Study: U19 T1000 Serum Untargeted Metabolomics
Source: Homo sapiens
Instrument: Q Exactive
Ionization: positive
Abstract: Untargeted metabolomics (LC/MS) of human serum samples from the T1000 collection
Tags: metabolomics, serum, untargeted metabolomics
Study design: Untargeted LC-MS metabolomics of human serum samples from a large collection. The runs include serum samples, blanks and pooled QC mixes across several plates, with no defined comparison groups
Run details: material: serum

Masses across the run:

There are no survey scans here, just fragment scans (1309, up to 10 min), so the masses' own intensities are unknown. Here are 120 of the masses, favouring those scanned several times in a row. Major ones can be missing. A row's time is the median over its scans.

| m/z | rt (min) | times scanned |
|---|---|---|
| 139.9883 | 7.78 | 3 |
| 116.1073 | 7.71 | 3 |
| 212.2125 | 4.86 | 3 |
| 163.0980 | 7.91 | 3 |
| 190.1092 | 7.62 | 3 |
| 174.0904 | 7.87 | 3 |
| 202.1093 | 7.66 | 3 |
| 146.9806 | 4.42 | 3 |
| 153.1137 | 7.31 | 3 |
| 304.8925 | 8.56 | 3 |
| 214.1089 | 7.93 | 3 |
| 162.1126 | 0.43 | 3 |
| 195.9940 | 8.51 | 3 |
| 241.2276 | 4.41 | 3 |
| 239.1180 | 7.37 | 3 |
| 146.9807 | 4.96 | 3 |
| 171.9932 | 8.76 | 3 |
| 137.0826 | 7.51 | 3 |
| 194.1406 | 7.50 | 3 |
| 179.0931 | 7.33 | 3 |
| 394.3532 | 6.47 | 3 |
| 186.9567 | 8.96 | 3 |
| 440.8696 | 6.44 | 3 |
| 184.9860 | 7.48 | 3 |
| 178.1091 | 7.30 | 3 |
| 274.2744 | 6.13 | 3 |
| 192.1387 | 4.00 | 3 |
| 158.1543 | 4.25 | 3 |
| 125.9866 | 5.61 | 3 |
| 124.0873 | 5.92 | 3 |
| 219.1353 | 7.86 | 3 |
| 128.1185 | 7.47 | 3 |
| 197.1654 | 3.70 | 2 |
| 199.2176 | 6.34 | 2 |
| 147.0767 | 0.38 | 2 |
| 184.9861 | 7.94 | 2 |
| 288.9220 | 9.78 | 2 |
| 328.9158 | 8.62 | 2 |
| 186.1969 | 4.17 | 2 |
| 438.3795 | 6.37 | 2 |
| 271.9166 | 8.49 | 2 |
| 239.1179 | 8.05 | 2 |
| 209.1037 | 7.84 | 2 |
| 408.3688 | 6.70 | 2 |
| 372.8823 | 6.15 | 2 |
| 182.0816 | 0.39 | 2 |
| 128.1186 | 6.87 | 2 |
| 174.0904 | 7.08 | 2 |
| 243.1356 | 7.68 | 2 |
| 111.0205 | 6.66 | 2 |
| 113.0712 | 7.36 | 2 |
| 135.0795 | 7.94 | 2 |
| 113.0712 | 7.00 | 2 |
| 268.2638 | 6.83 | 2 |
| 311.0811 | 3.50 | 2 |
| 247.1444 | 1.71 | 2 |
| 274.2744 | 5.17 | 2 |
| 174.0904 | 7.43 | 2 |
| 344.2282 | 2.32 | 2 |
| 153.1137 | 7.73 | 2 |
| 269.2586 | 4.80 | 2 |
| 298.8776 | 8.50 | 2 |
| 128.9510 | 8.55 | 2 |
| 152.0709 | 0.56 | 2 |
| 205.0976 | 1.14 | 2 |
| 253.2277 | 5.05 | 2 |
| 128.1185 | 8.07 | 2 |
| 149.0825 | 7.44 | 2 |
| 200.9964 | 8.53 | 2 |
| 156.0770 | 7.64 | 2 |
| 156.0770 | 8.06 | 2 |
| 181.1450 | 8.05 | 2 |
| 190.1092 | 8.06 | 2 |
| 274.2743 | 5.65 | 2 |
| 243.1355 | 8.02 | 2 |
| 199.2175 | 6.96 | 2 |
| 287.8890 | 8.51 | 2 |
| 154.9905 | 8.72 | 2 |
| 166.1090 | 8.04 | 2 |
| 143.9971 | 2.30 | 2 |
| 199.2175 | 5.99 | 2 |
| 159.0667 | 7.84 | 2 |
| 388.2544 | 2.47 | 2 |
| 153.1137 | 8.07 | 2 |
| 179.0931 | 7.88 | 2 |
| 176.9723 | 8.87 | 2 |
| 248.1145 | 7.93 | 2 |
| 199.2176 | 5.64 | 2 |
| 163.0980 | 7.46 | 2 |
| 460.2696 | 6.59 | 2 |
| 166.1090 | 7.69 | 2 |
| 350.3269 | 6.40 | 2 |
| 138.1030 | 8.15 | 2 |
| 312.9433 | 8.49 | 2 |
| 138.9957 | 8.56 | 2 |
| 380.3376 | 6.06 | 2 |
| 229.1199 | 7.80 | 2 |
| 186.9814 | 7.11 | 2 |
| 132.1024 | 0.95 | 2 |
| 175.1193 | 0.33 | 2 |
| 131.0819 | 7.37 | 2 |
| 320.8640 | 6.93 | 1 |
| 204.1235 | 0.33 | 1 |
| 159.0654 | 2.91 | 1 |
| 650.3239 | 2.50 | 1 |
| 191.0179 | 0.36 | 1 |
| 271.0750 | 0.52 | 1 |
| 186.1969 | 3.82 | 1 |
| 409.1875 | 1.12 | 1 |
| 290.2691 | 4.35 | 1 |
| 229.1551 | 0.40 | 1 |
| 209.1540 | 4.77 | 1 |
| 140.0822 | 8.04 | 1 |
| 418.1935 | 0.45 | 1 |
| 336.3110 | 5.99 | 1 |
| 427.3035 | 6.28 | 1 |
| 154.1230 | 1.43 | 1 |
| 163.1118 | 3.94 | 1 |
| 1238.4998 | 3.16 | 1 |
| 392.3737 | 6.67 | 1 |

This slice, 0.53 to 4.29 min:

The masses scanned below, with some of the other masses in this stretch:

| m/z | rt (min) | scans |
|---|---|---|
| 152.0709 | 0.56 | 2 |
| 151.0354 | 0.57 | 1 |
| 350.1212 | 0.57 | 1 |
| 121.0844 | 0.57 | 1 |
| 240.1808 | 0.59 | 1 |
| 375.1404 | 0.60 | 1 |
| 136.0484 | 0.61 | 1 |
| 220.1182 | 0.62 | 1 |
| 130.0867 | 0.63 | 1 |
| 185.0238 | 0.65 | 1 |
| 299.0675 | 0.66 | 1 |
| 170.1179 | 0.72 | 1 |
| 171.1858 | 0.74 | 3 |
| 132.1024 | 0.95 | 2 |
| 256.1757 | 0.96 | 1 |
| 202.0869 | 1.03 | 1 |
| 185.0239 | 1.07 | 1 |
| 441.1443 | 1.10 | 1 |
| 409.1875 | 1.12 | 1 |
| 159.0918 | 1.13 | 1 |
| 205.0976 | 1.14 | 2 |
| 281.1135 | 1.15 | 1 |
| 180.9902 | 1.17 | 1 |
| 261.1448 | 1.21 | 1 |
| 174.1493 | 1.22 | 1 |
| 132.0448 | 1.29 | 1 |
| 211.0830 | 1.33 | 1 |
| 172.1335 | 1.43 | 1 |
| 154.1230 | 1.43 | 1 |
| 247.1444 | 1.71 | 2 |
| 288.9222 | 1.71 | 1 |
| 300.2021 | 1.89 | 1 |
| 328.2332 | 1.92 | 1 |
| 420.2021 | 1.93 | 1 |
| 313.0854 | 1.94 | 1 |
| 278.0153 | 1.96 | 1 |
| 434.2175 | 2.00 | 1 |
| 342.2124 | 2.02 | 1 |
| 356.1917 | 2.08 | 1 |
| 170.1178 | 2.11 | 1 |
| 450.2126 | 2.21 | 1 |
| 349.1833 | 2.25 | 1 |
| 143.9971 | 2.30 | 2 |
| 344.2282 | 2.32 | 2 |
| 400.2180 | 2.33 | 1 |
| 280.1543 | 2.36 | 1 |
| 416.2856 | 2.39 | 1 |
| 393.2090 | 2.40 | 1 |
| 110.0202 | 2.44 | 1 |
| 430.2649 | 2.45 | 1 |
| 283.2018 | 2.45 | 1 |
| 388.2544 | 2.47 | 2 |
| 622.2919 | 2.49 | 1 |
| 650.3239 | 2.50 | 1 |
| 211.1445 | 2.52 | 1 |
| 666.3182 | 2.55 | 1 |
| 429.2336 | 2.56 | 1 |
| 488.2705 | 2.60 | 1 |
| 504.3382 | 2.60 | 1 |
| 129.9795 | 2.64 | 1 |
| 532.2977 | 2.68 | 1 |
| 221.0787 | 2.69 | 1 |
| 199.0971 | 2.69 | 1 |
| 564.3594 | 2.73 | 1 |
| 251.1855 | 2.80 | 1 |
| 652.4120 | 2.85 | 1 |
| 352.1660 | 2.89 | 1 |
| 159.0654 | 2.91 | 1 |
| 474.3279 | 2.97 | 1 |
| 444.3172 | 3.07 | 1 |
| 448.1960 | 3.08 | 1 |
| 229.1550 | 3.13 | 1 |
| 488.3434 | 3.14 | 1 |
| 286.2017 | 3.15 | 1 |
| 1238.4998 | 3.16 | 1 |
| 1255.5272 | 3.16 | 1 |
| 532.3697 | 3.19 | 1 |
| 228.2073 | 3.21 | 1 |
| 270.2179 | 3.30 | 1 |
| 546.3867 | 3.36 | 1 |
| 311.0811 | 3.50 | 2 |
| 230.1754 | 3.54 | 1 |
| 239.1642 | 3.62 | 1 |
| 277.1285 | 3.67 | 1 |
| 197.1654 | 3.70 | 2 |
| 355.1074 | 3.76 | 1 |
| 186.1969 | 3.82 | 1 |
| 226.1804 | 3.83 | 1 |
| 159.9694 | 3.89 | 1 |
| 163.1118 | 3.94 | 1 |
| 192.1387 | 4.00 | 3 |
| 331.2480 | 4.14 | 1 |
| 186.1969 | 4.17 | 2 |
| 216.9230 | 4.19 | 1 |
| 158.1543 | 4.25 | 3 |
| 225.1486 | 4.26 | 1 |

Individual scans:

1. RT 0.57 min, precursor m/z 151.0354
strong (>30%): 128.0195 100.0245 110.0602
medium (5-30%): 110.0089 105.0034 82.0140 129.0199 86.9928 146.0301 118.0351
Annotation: Likely magnesium adduct ion: MgC5H7N2O2+. A better scan would help confirm this. Confidence 0.77.

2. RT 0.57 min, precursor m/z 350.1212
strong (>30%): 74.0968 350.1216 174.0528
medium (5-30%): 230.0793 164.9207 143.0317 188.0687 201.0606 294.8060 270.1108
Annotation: Ion formula probably C15H21NNaO7+. A better scan would help confirm this. Confidence 0.69.
Annotated peaks:
- 350.1216 = C15H21NNaO7+ precursor
- 270.1108 = C14H17NNaO3+
- 230.0793 = C11H13NNaO3+
- 188.0687 = C9H11NNaO2+
- 174.0528 = C8H9NNaO2+
- 143.0317 = C4H8NaO4+
- 74.0968 = C4H12N+

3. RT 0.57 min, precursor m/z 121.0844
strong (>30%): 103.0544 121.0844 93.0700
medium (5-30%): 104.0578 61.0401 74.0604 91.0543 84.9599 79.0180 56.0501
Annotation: Ion formula C8H10N+; adduct and structure open. What was isolated is the M+1 isotope of that ion. Confidence 0.91.

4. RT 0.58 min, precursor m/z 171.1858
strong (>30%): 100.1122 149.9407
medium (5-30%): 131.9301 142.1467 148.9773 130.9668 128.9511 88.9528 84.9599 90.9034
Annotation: Likely formula C10H22N2 ([M+H]+, ion C10H23N2+). Some main peaks are unassigned, so the spectrum may be mixed.

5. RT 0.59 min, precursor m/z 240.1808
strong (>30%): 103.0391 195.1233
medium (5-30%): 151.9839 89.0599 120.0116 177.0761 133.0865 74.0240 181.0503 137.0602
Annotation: Likely formula C10H22O5 ([M+NH4]+, ion C10H26NO5+). A better scan would help confirm this. Confidence 0.71.
Chance of each structure for C10H22O5 [M+NH4]+:
- 3,6,9,12-Tetraoxatetradecan-1-ol, CCOCCOCCOCCOCCO 34%
- other 66%
Annotated peaks:
- 195.1233 = C8H19O5+
- 103.0391 = C4H7O3+
- 89.0599 = C4H9O2+

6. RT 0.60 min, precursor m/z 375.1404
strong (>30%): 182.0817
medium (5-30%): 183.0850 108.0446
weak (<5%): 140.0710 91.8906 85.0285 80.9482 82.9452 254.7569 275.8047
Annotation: [M+NH4]+ of C15H19NO9; a weak lead is COc1cc(NC(C)=O)ccc1OC1OC(C(=O)O)C(O)C(O)C1O or something close to it. Confidence 0.62. Class: Organooxygen compounds.
Annotated peaks:
- 182.0817 = C9H12NO3+
- 108.0446 = C6H6NO+

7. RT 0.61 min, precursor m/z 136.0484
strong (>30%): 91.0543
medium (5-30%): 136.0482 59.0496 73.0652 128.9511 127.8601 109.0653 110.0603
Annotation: Ion formula probably C4H7N3NaO+. This ion alone may not settle the call.

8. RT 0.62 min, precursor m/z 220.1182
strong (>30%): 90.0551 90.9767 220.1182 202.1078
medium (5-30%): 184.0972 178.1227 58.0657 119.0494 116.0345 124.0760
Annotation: Likely pantothenic acid, CC(C)(CO)C(O)C(=O)NCCC(=O)O (C9H17NO5, [M+H]+). Confidence 0.86. Class: Organooxygen compounds.
Chance of each structure for C9H17NO5 [M+H]+:
- pantothenic acid, CC(C)(CO)C(O)C(=O)NCCC(=O)O 86%
- other 14%
Annotated peaks:
- 220.1182 = C9H18NO5+ precursor
- 202.1078 = C9H16NO4+
- 184.0972 = C9H14NO3+
- 124.0760 = C7H10NO+
- 119.0494 = C8H7O+
- 116.0345 = C4H6NO3+
- 90.0551 = C3H8NO2+
- 58.0657 = C3H8N+

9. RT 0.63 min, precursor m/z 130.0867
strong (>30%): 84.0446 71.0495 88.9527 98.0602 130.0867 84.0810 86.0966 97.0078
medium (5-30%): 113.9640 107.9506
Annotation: Likely formula C6H11NO2 ([M+H]+, ion C6H12NO2+). Confidence 0.75.
Annotated peaks:
- 130.0867 = C6H12NO2+ precursor
- 98.0602 = C5H8NO+
- 86.0966 = C5H12N+
- 84.0810 = C5H10N+
- 84.0446 = C4H6NO+
- 71.0495 = C4H7O+

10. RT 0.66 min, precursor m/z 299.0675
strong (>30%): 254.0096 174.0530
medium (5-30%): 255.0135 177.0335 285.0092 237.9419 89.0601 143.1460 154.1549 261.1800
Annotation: Neutral losses: C2H7N to 254.0096. Low-mass fragments fit 89.0601 C4H9O2+. No formula scored well. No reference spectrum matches.

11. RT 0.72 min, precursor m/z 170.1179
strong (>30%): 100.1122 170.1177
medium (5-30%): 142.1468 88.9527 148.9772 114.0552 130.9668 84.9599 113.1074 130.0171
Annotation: Ion formula probably C9H16NO2+. Confidence 0.88.
Annotated peaks:
- 170.1177 = C9H16NO2+ precursor
- 114.0552 = C5H8NO2+
- 100.1122 = C6H14N+

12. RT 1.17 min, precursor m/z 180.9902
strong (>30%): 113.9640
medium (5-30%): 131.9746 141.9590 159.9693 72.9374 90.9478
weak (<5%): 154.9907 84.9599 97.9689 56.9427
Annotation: Likely inorganic or metal-containing ion. Confidence 0.80.

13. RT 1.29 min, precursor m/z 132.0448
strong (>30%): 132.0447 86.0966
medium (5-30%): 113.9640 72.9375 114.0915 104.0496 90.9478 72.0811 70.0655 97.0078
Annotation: Neutral losses: CO to 104.0496, H2O + NH3 to 97.0078. Low-mass fragments fit 104.0496 C7H6N+, 70.0655 C4H8N+. No formula scored well. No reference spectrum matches.

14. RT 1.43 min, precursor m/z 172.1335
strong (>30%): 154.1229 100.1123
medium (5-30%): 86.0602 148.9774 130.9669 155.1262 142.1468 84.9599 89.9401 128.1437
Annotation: Likely gabapentin, NCC1(CC(=O)O)CCCCC1 (C9H17NO2, [M+H]+). A better scan would help confirm this. Confidence 0.78.
Chance of each structure for C9H17NO2 [M+H]+:
- gabapentin, NCC1(CC(=O)O)CCCCC1 78%
- other 22%
Annotated peaks:
- 154.1229 = C9H16NO+
- 128.1437 = C8H18N+
- 100.1123 = C6H14N+
- 86.0602 = C4H8NO+

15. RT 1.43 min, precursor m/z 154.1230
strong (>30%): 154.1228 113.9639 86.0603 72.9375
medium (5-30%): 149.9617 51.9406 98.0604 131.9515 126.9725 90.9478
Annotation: Ion formula probably C9H16NO+. A better scan would help confirm this. Some main peaks are unassigned, so the spectrum may be mixed.

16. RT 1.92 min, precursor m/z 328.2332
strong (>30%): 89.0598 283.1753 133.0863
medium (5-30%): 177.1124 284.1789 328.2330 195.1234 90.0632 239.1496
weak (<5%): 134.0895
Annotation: [M+NH4]+ of C14H30O7; best candidate, uncertain: CCOCCOCCOCCOCCOCCOCCO. Confidence 0.63. Class: Organooxygen compounds.
Chance of each structure for C14H30O7 [M+NH4]+:
- CCOCCOCCOCCOCCOCCOCCO 63%
- other 37%
Annotated peaks:
- 328.2330 = C14H34NO7+ precursor
- 283.1753 = C12H27O7+
- 239.1496 = C10H23O6+
- 195.1234 = C8H19O5+
- 177.1124 = C8H17O4+
- 133.0863 = C6H13O3+
- 89.0598 = C4H9O2+

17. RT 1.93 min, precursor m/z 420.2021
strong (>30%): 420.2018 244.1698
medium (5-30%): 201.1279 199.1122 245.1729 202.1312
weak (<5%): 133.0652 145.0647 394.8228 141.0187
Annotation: [M+H]+ of C22H29NO7; a weak lead is O=C(O)C1OC(Oc2ccc3c(c2)C24CCCCC2C(C3)NCC4)C(O)C(O)C1O or something close to it. Confidence 0.65. Class: Morphinans.
Annotated peaks:
- 420.2018 = C22H30NO7+ precursor
- 244.1698 = C16H22NO+
- 201.1279 = C14H17O+
- 199.1122 = C14H15O+
- 133.0652 = C9H9O+

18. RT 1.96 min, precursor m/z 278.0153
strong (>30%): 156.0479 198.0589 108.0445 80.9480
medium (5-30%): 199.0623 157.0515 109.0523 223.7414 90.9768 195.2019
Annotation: Neutral losses: SO3 to 198.0589. Tentative formulas, best first: C9H12NO5S2+ 0.34. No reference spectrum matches.

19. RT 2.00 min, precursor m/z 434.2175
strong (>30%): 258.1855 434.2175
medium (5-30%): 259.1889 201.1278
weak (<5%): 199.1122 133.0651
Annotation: [M+H]+ of C23H31NO7; a weak lead is dextrorphan O-glucuronide, CN1CCC23CCCCC2C1Cc1ccc(OC2OC(C(=O)O)C(O)C(O)C2O)cc13 or something close to it. Confidence 0.68. Class: Morphinans.
Annotated peaks:
- 434.2175 = C23H32NO7+ precursor
- 258.1855 = C17H24NO+
- 201.1278 = C14H17O+

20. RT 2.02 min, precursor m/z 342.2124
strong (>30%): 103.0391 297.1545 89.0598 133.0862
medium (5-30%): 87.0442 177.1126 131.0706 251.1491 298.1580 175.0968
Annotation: [M+NH4]+ of C14H28O8; a weak lead is CCOC(=O)COCCOCCOCCOCCOCCO or something close to it. Confidence 0.51.
Chance of each structure for C14H28O8 [M+NH4]+:
- CCOC(=O)COCCOCCOCCOCCOCCO 42%
- other 58%
Annotated peaks:
- 297.1545 = C12H25O8+
- 251.1491 = C11H23O6+
- 177.1126 = C8H17O4+
- 175.0968 = C8H15O4+
- 133.0862 = C6H13O3+
- 131.0706 = C6H11O3+
- 103.0391 = C4H7O3+
- 89.0598 = C4H9O2+
- 87.0442 = C4H7O2+

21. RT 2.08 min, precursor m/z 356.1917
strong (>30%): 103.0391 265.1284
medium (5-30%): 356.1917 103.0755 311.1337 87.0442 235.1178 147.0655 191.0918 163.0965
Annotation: [M+NH4]+ of C14H26O9; best candidate, uncertain: CCOC(=O)COCCOCCOCCOCCOCC(=O)O. Confidence 0.70. Class: Carboxylic acids and derivatives.
Chance of each structure for C14H26O9 [M+NH4]+:
- CCOC(=O)COCCOCCOCCOCCOCC(=O)O 70%
- other 30%
Annotated peaks:
- 356.1917 = C14H30NO9+ precursor
- 311.1337 = C12H23O9+
- 265.1284 = C11H21O7+
- 235.1178 = C10H19O6+
- 191.0918 = C8H15O5+
- 163.0965 = C7H15O4+
- 147.0655 = C6H11O4+
- 103.0755 = C5H11O2+
- 103.0391 = C4H7O3+
- 87.0442 = C4H7O2+

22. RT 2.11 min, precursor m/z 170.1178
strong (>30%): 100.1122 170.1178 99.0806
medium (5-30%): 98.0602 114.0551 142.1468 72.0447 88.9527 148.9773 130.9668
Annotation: Likely formula C9H15NO2 ([M+H]+, ion C9H16NO2+). Confidence 0.89.
Chance of each structure for C9H15NO2 [M+H]+:
- Diacetone acrylamide, C=CC(=O)NC(C)(C)CC(C)=O 23%
- N-prop-2-enoylhexanamide, C=CC(=O)NC(=O)CCCCC 5%
- other 72%
Annotated peaks:
- 170.1178 = C9H16NO2+ precursor
- 114.0551 = C5H8NO2+
- 100.1122 = C6H14N+
- 99.0806 = C6H11O+
- 98.0602 = C5H8NO+
- 72.0447 = C3H6NO+

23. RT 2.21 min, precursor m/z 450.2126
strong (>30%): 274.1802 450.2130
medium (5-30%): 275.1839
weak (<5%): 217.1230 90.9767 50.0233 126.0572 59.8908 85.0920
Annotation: Likely formula C23H31NO8 ([M+H]+, ion C23H32NO8+). Confidence 0.80.
Chance of each structure for C23H31NO8 [M+H]+:
- C[N+]1([O-])CCC23CCCCC2C1Cc1ccc(OC2OC(C(=O)O)C(O)C(O)C2O)cc13 (in silico) 11%
- CN1CCC23CCCCC2C1C(O)c1ccc(OC2OC(C(=O)O)C(O)C(O)C2O)cc13 11%
- other 78%
Annotated peaks:
- 450.2130 = C23H32NO8+ precursor
- 274.1802 = C17H24NO2+
- 217.1230 = C14H17O2+

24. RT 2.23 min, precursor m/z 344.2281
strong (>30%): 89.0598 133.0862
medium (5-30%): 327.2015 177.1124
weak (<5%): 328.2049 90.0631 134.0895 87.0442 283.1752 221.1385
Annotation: Best structure, with high confidence: heptaethylene glycol, OCCOCCOCCOCCOCCOCCOCCO (C14H30O8, [M+NH4]+). Confidence 0.96. Class: Organooxygen compounds.
Chance of each structure for C14H30O8 [M+NH4]+:
- heptaethylene glycol, OCCOCCOCCOCCOCCOCCOCCO 96%
- other 4%
Annotated peaks:
- 327.2015 = C14H31O8+
- 177.1124 = C8H17O4+
- 133.0862 = C6H13O3+
- 89.0598 = C4H9O2+

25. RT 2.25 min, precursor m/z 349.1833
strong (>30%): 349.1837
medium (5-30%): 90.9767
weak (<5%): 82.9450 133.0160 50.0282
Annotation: Comes out with scan 24, and the two masses fit one molecule, C14H30O8, as [M+NH4]+ there and [M+Na]+ here. So this ion is probably C14H30NaO8+.

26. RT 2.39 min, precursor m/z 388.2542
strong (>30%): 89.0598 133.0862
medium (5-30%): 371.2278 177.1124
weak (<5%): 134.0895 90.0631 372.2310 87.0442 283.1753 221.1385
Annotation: Best structure, with high confidence: Octaethylene glycol, OCCOCCOCCOCCOCCOCCOCCOCCO (C16H34O9, [M+NH4]+). Confidence 0.90. Class: Organooxygen compounds.
Chance of each structure for C16H34O9 [M+NH4]+:
- Octaethylene glycol, OCCOCCOCCOCCOCCOCCOCCOCCO 90%
- other 10%
Annotated peaks:
- 371.2278 = C16H35O9+
- 177.1124 = C8H17O4+
- 133.0862 = C6H13O3+
- 89.0598 = C4H9O2+

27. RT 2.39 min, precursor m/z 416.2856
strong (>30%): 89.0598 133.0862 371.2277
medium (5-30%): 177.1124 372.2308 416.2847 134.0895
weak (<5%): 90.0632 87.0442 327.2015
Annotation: Likely formula C18H38O9 ([M+NH4]+, ion C18H42NO9+). Confidence 0.84. Class: Organooxygen compounds.
Chance of each structure for C18H38O9 [M+NH4]+:
- 3,6,9,12,15,18,21,24-octaoxahexacosan-1-ol, CCOCCOCCOCCOCCOCCOCCOCCOCCO 41%
- other 59%
Annotated peaks:
- 416.2847 = C18H42NO9+ precursor
- 371.2277 = C16H35O9+
- 177.1124 = C8H17O4+
- 133.0862 = C6H13O3+
- 89.0598 = C4H9O2+

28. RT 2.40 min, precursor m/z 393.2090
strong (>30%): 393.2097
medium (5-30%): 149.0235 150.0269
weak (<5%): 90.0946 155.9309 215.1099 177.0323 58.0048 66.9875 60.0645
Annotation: Comes out with scan 26, and the two masses fit one molecule, C16H34O9, as [M+NH4]+ there and [M+Na]+ here. The ion is then C16H34NaO9+.

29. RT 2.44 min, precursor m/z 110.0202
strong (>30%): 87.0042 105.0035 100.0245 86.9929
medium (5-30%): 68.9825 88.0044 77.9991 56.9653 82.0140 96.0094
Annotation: Likely inorganic or metal-containing ion. Confidence 0.65.

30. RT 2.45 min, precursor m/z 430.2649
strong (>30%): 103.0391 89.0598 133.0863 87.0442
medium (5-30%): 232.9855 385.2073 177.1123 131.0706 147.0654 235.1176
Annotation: [M+NH4]+ of C18H36O10; best candidate, uncertain: CCOC(=O)COCCOCCOCCOCCOCCOCCOCCO. Confidence 0.67. Class: Carboxylic acids and derivatives.
Chance of each structure for C18H36O10 [M+NH4]+:
- CCOC(=O)COCCOCCOCCOCCOCCOCCOCCO 67%
- COC(=O)CCOCCOCCOCCOCCOCCOCCOCCO 5%
- other 28%
Annotated peaks:
- 385.2073 = C16H33O10+
- 235.1176 = C10H19O6+
- 177.1123 = C8H17O4+
- 147.0654 = C6H11O4+
- 133.0863 = C6H13O3+
- 131.0706 = C6H11O3+
- 103.0391 = C4H7O3+
- 89.0598 = C4H9O2+
- 87.0442 = C4H7O2+

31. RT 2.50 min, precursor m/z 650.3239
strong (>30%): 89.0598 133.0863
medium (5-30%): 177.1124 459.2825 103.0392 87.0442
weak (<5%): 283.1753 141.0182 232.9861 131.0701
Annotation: Ion formula probably C26H52NO17+. Confidence 0.51.
Annotated peaks:
- 459.2825 = C23H41NO8+•
- 177.1124 = C8H17O4+
- 133.0863 = C6H13O3+
- 103.0392 = C4H7O3+
- 89.0598 = C4H9O2+
- 87.0442 = C4H7O2+

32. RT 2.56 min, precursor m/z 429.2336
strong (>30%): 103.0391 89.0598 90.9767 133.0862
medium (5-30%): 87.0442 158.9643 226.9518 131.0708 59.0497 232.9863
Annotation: Ion formula probably C18H37O11+. Confidence 0.80.
Annotated peaks:
- 133.0862 = C6H13O3+
- 131.0708 = C6H11O3+
- 103.0391 = C4H7O3+
- 89.0598 = C4H9O2+
- 87.0442 = C4H7O2+
- 59.0497 = C3H7O+

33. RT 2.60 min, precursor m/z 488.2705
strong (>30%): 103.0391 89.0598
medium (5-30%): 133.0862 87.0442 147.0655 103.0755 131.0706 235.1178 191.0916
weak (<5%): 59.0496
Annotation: Likely formula C20H38O12 ([M+NH4]+, ion C20H42NO12+). Confidence 0.90. Class: Carboxylic acids and derivatives.
Chance of each structure for C20H38O12 [M+NH4]+:
- CCOC(=O)COCCOCCOCCOCCOCCOCCOCCOCC(=O)O (in silico) 15%
- COC(=O)CCOCCOCCOCCOCCOCCOCCOCCOCC(=O)O 13%
- COC(=O)COCCOCCOCCOCCOCCOCCOCCOCC(=O)OC 4%
- CC(=O)OCCOCCOCCOCCOCCOCCOCCOCCOCC(=O)O 3%
- other 65%
Annotated peaks:
- 235.1178 = C10H19O6+
- 191.0916 = C8H15O5+
- 147.0655 = C6H11O4+
- 133.0862 = C6H13O3+
- 131.0706 = C6H11O3+
- 103.0755 = C5H11O2+
- 103.0391 = C4H7O3+
- 89.0598 = C4H9O2+
- 87.0442 = C4H7O2+
- 59.0496 = C3H7O+

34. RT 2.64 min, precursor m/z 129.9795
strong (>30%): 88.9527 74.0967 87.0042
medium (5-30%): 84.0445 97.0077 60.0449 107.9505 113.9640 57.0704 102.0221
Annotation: Likely nickel adduct ion: NiC3H6NO+. A better scan would help confirm this. Confidence 0.90.

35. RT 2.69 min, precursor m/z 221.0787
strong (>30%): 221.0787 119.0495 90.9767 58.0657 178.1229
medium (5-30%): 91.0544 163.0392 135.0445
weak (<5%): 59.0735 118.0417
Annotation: Ion formula probably C10H14NaO4+.

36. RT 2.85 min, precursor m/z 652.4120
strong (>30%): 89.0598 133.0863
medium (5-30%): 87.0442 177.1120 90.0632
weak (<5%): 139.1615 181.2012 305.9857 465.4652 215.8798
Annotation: Likely HO-PEG14-OH, OCCOCCOCCOCCOCCOCCOCCOCCOCCOCCOCCOCCOCCOCCO (C28H58O15, [M+NH4]+). Confidence 0.83. Class: Organooxygen compounds.
Chance of each structure for C28H58O15 [M+NH4]+:
- HO-PEG14-OH, OCCOCCOCCOCCOCCOCCOCCOCCOCCOCCOCCOCCOCCOCCO 83%
- other 17%
Annotated peaks:
- 177.1120 = C8H17O4+
- 133.0863 = C6H13O3+
- 89.0598 = C4H9O2+
- 87.0442 = C4H7O2+

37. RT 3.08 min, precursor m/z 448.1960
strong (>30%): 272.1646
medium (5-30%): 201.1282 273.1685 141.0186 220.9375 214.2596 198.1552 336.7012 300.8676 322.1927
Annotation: Likely formula C23H29NO8 ([M+H]+, ion C23H30NO8+). Confidence 0.82.
Annotated peaks:
- 272.1646 = C17H22NO2+
- 201.1282 = C14H17O+
- 141.0186 = C6H5O4+

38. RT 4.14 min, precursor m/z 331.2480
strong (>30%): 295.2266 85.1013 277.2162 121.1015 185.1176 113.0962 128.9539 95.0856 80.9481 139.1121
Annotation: Ion formula probably C18H35O5+. Confidence 0.57.
Annotated peaks:
- 295.2266 = C18H31O3+
- 277.2162 = C18H29O2+
- 185.1176 = C10H17O3+
- 139.1121 = C9H15O+
- 121.1015 = C9H13+
- 113.0962 = C7H13O+
- 95.0856 = C7H11+
- 85.1013 = C6H13+

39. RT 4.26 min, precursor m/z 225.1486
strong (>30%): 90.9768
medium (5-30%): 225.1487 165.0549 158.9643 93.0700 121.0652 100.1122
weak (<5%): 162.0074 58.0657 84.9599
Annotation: Ion formula probably C13H21O3+. This spectrum alone may not be enough to confirm it. Some main peaks are unassigned, so the spectrum may be mixed.

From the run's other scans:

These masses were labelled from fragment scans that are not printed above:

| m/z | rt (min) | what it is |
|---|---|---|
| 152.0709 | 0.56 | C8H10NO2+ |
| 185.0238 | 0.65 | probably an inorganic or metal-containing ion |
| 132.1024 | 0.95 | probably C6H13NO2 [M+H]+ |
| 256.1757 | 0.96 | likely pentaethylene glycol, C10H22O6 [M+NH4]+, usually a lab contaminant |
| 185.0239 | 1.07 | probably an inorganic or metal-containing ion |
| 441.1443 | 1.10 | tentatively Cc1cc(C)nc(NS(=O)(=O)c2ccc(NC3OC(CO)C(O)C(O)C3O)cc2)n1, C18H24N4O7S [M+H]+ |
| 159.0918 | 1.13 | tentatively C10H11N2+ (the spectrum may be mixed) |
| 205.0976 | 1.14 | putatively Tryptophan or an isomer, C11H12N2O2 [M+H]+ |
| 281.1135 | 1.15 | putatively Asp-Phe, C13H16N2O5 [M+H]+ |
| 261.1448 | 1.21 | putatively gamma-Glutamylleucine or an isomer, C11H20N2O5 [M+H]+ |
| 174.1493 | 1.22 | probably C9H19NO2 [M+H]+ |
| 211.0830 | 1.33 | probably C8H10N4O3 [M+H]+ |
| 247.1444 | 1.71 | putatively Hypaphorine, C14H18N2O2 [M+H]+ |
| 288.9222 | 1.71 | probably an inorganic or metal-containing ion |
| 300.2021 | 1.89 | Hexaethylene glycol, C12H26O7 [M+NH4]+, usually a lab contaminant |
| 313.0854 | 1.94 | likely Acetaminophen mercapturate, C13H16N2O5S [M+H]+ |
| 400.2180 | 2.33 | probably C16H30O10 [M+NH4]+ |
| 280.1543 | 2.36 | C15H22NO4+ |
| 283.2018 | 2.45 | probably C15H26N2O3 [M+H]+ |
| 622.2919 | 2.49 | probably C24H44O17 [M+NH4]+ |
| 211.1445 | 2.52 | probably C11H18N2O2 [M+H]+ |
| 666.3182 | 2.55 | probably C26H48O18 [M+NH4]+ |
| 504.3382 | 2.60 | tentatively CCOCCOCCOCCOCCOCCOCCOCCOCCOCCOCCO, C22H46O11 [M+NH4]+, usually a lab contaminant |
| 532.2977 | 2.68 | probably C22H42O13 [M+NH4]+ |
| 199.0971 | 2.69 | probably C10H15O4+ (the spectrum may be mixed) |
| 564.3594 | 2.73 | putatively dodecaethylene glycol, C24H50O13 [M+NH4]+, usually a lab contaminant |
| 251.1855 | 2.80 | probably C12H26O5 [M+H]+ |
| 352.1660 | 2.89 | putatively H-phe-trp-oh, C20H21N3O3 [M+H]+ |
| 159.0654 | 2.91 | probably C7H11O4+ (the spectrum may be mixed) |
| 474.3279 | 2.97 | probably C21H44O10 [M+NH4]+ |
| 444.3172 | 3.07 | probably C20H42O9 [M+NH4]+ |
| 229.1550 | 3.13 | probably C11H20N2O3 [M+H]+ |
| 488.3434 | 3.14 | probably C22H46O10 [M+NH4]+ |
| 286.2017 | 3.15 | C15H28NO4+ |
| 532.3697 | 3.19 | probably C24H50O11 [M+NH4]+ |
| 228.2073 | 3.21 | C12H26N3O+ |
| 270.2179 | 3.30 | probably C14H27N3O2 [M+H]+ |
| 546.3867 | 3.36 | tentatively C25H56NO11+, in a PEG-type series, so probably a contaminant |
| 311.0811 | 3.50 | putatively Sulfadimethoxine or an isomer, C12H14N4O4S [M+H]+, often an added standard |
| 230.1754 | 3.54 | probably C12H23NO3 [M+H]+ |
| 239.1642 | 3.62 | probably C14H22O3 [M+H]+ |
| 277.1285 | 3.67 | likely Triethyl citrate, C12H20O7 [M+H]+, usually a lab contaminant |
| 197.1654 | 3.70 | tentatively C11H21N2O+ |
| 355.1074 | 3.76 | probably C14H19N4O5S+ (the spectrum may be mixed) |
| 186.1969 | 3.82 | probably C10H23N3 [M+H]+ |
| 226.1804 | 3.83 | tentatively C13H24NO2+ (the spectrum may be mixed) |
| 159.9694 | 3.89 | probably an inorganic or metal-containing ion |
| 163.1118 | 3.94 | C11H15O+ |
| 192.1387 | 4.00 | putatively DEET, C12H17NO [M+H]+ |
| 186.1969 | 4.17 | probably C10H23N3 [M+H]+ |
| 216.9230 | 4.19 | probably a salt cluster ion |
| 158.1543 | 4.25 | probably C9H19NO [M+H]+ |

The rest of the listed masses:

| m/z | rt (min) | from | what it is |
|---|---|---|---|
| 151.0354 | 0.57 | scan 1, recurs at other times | probably a magnesium adduct ion (perhaps background, or a peak's tail) |
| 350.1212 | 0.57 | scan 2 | tentatively C15H21NNaO7+ |
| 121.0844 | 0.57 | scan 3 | perhaps an isotope peak of C8H10N+ |
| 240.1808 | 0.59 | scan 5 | probably C10H22O5 [M+NH4]+ |
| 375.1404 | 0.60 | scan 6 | tentatively COc1cc(NC(C)=O)ccc1OC1OC(C(=O)O)C(O)C(O)C1O or an isomer, C15H19NO9 [M+NH4]+ |
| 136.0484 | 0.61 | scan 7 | tentatively C4H7N3NaO+ |
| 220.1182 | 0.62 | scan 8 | likely pantothenic acid, C9H17NO5 [M+H]+ |
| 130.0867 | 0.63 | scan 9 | probably C6H11NO2 [M+H]+ |
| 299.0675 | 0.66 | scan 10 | not assigned |
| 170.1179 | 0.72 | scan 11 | tentatively C9H16NO2+ |
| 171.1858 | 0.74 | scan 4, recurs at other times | probably C10H22N2 [M+H]+ (the spectrum may be mixed) (perhaps background, or a peak's tail) |
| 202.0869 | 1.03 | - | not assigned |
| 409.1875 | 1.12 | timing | probably [2M+H]+ of the molecule that gives 205.0976 (putatively Tryptophan or an isomer) |
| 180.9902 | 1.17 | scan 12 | probably an inorganic or metal-containing ion |
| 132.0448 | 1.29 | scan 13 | not assigned |
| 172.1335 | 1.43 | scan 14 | likely gabapentin, C9H17NO2 [M+H]+ |
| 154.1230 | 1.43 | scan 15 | tentatively C9H16NO+ (the spectrum may be mixed) |
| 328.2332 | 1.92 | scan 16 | tentatively CCOCCOCCOCCOCCOCCOCCO, C14H30O7 [M+NH4]+, usually a lab contaminant |
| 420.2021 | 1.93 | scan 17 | tentatively O=C(O)C1OC(Oc2ccc3c(c2)C24CCCCC2C(C3)NCC4)C(O)C(O)C1O or an isomer, C22H29NO7 [M+H]+ |
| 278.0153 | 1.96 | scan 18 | not assigned |
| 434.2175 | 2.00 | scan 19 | tentatively dextrorphan O-glucuronide or an isomer, C23H31NO7 [M+H]+ |
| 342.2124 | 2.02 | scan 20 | tentatively CCOC(=O)COCCOCCOCCOCCOCCO or an isomer, C14H28O8 [M+NH4]+, usually a lab contaminant |
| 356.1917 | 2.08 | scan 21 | tentatively CCOC(=O)COCCOCCOCCOCCOCC(=O)O, C14H26O9 [M+NH4]+, usually a lab contaminant |
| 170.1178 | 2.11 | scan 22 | probably C9H15NO2 [M+H]+ |
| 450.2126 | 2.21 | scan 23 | probably C23H31NO8 [M+H]+ |
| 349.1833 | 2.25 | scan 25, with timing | probably [M+Na]+ of the molecule that gives 344.2282 (heptaethylene glycol), usually a lab contaminant |
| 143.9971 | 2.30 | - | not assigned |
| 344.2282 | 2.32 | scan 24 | heptaethylene glycol, C14H30O8 [M+NH4]+, usually a lab contaminant |
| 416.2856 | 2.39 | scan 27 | probably C18H38O9 [M+NH4]+, in a PEG-type series, so probably a contaminant |
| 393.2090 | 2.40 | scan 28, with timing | probably [M+Na]+ of the molecule that gives 388.2544 (Octaethylene glycol), usually a lab contaminant |
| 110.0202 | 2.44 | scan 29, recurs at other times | probably an inorganic or metal-containing ion (perhaps background, or a peak's tail) |
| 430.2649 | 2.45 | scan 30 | tentatively CCOC(=O)COCCOCCOCCOCCOCCOCCOCCO, C18H36O10 [M+NH4]+, usually a lab contaminant |
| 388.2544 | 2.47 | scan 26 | Octaethylene glycol, C16H34O9 [M+NH4]+, usually a lab contaminant |
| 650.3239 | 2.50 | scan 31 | tentatively C26H52NO17+ |
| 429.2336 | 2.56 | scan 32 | tentatively C18H37O11+ |
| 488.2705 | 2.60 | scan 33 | probably C20H38O12 [M+NH4]+ |
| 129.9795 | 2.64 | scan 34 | probably a nickel adduct ion |
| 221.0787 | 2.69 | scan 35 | tentatively C10H14NaO4+ |
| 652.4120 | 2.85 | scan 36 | likely HO-PEG14-OH, C28H58O15 [M+NH4]+, usually a lab contaminant |
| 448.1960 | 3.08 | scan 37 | probably C23H29NO8 [M+H]+ |
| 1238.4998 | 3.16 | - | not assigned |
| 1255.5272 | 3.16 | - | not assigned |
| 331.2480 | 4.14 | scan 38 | tentatively C18H35O5+ |
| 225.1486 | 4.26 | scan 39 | tentatively C13H21O3+ (the spectrum may be mixed) |

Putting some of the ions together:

- At 1.14 min, 2 masses probably come from one molecule, putatively Tryptophan or an isomer (C11H12N2O2): 205.0976 [M+H]+ and 409.1875 [2M+H]+.
- At 2.32 min, 2 masses probably come from one molecule, heptaethylene glycol (C14H30O8), usually a lab contaminant: 344.2282 [M+NH4]+ and 349.1833 [M+Na]+.
- At 2.47 min, 2 masses probably come from one molecule, Octaethylene glycol (C16H34O9), usually a lab contaminant: 388.2544 [M+NH4]+ and 393.2090 [M+Na]+.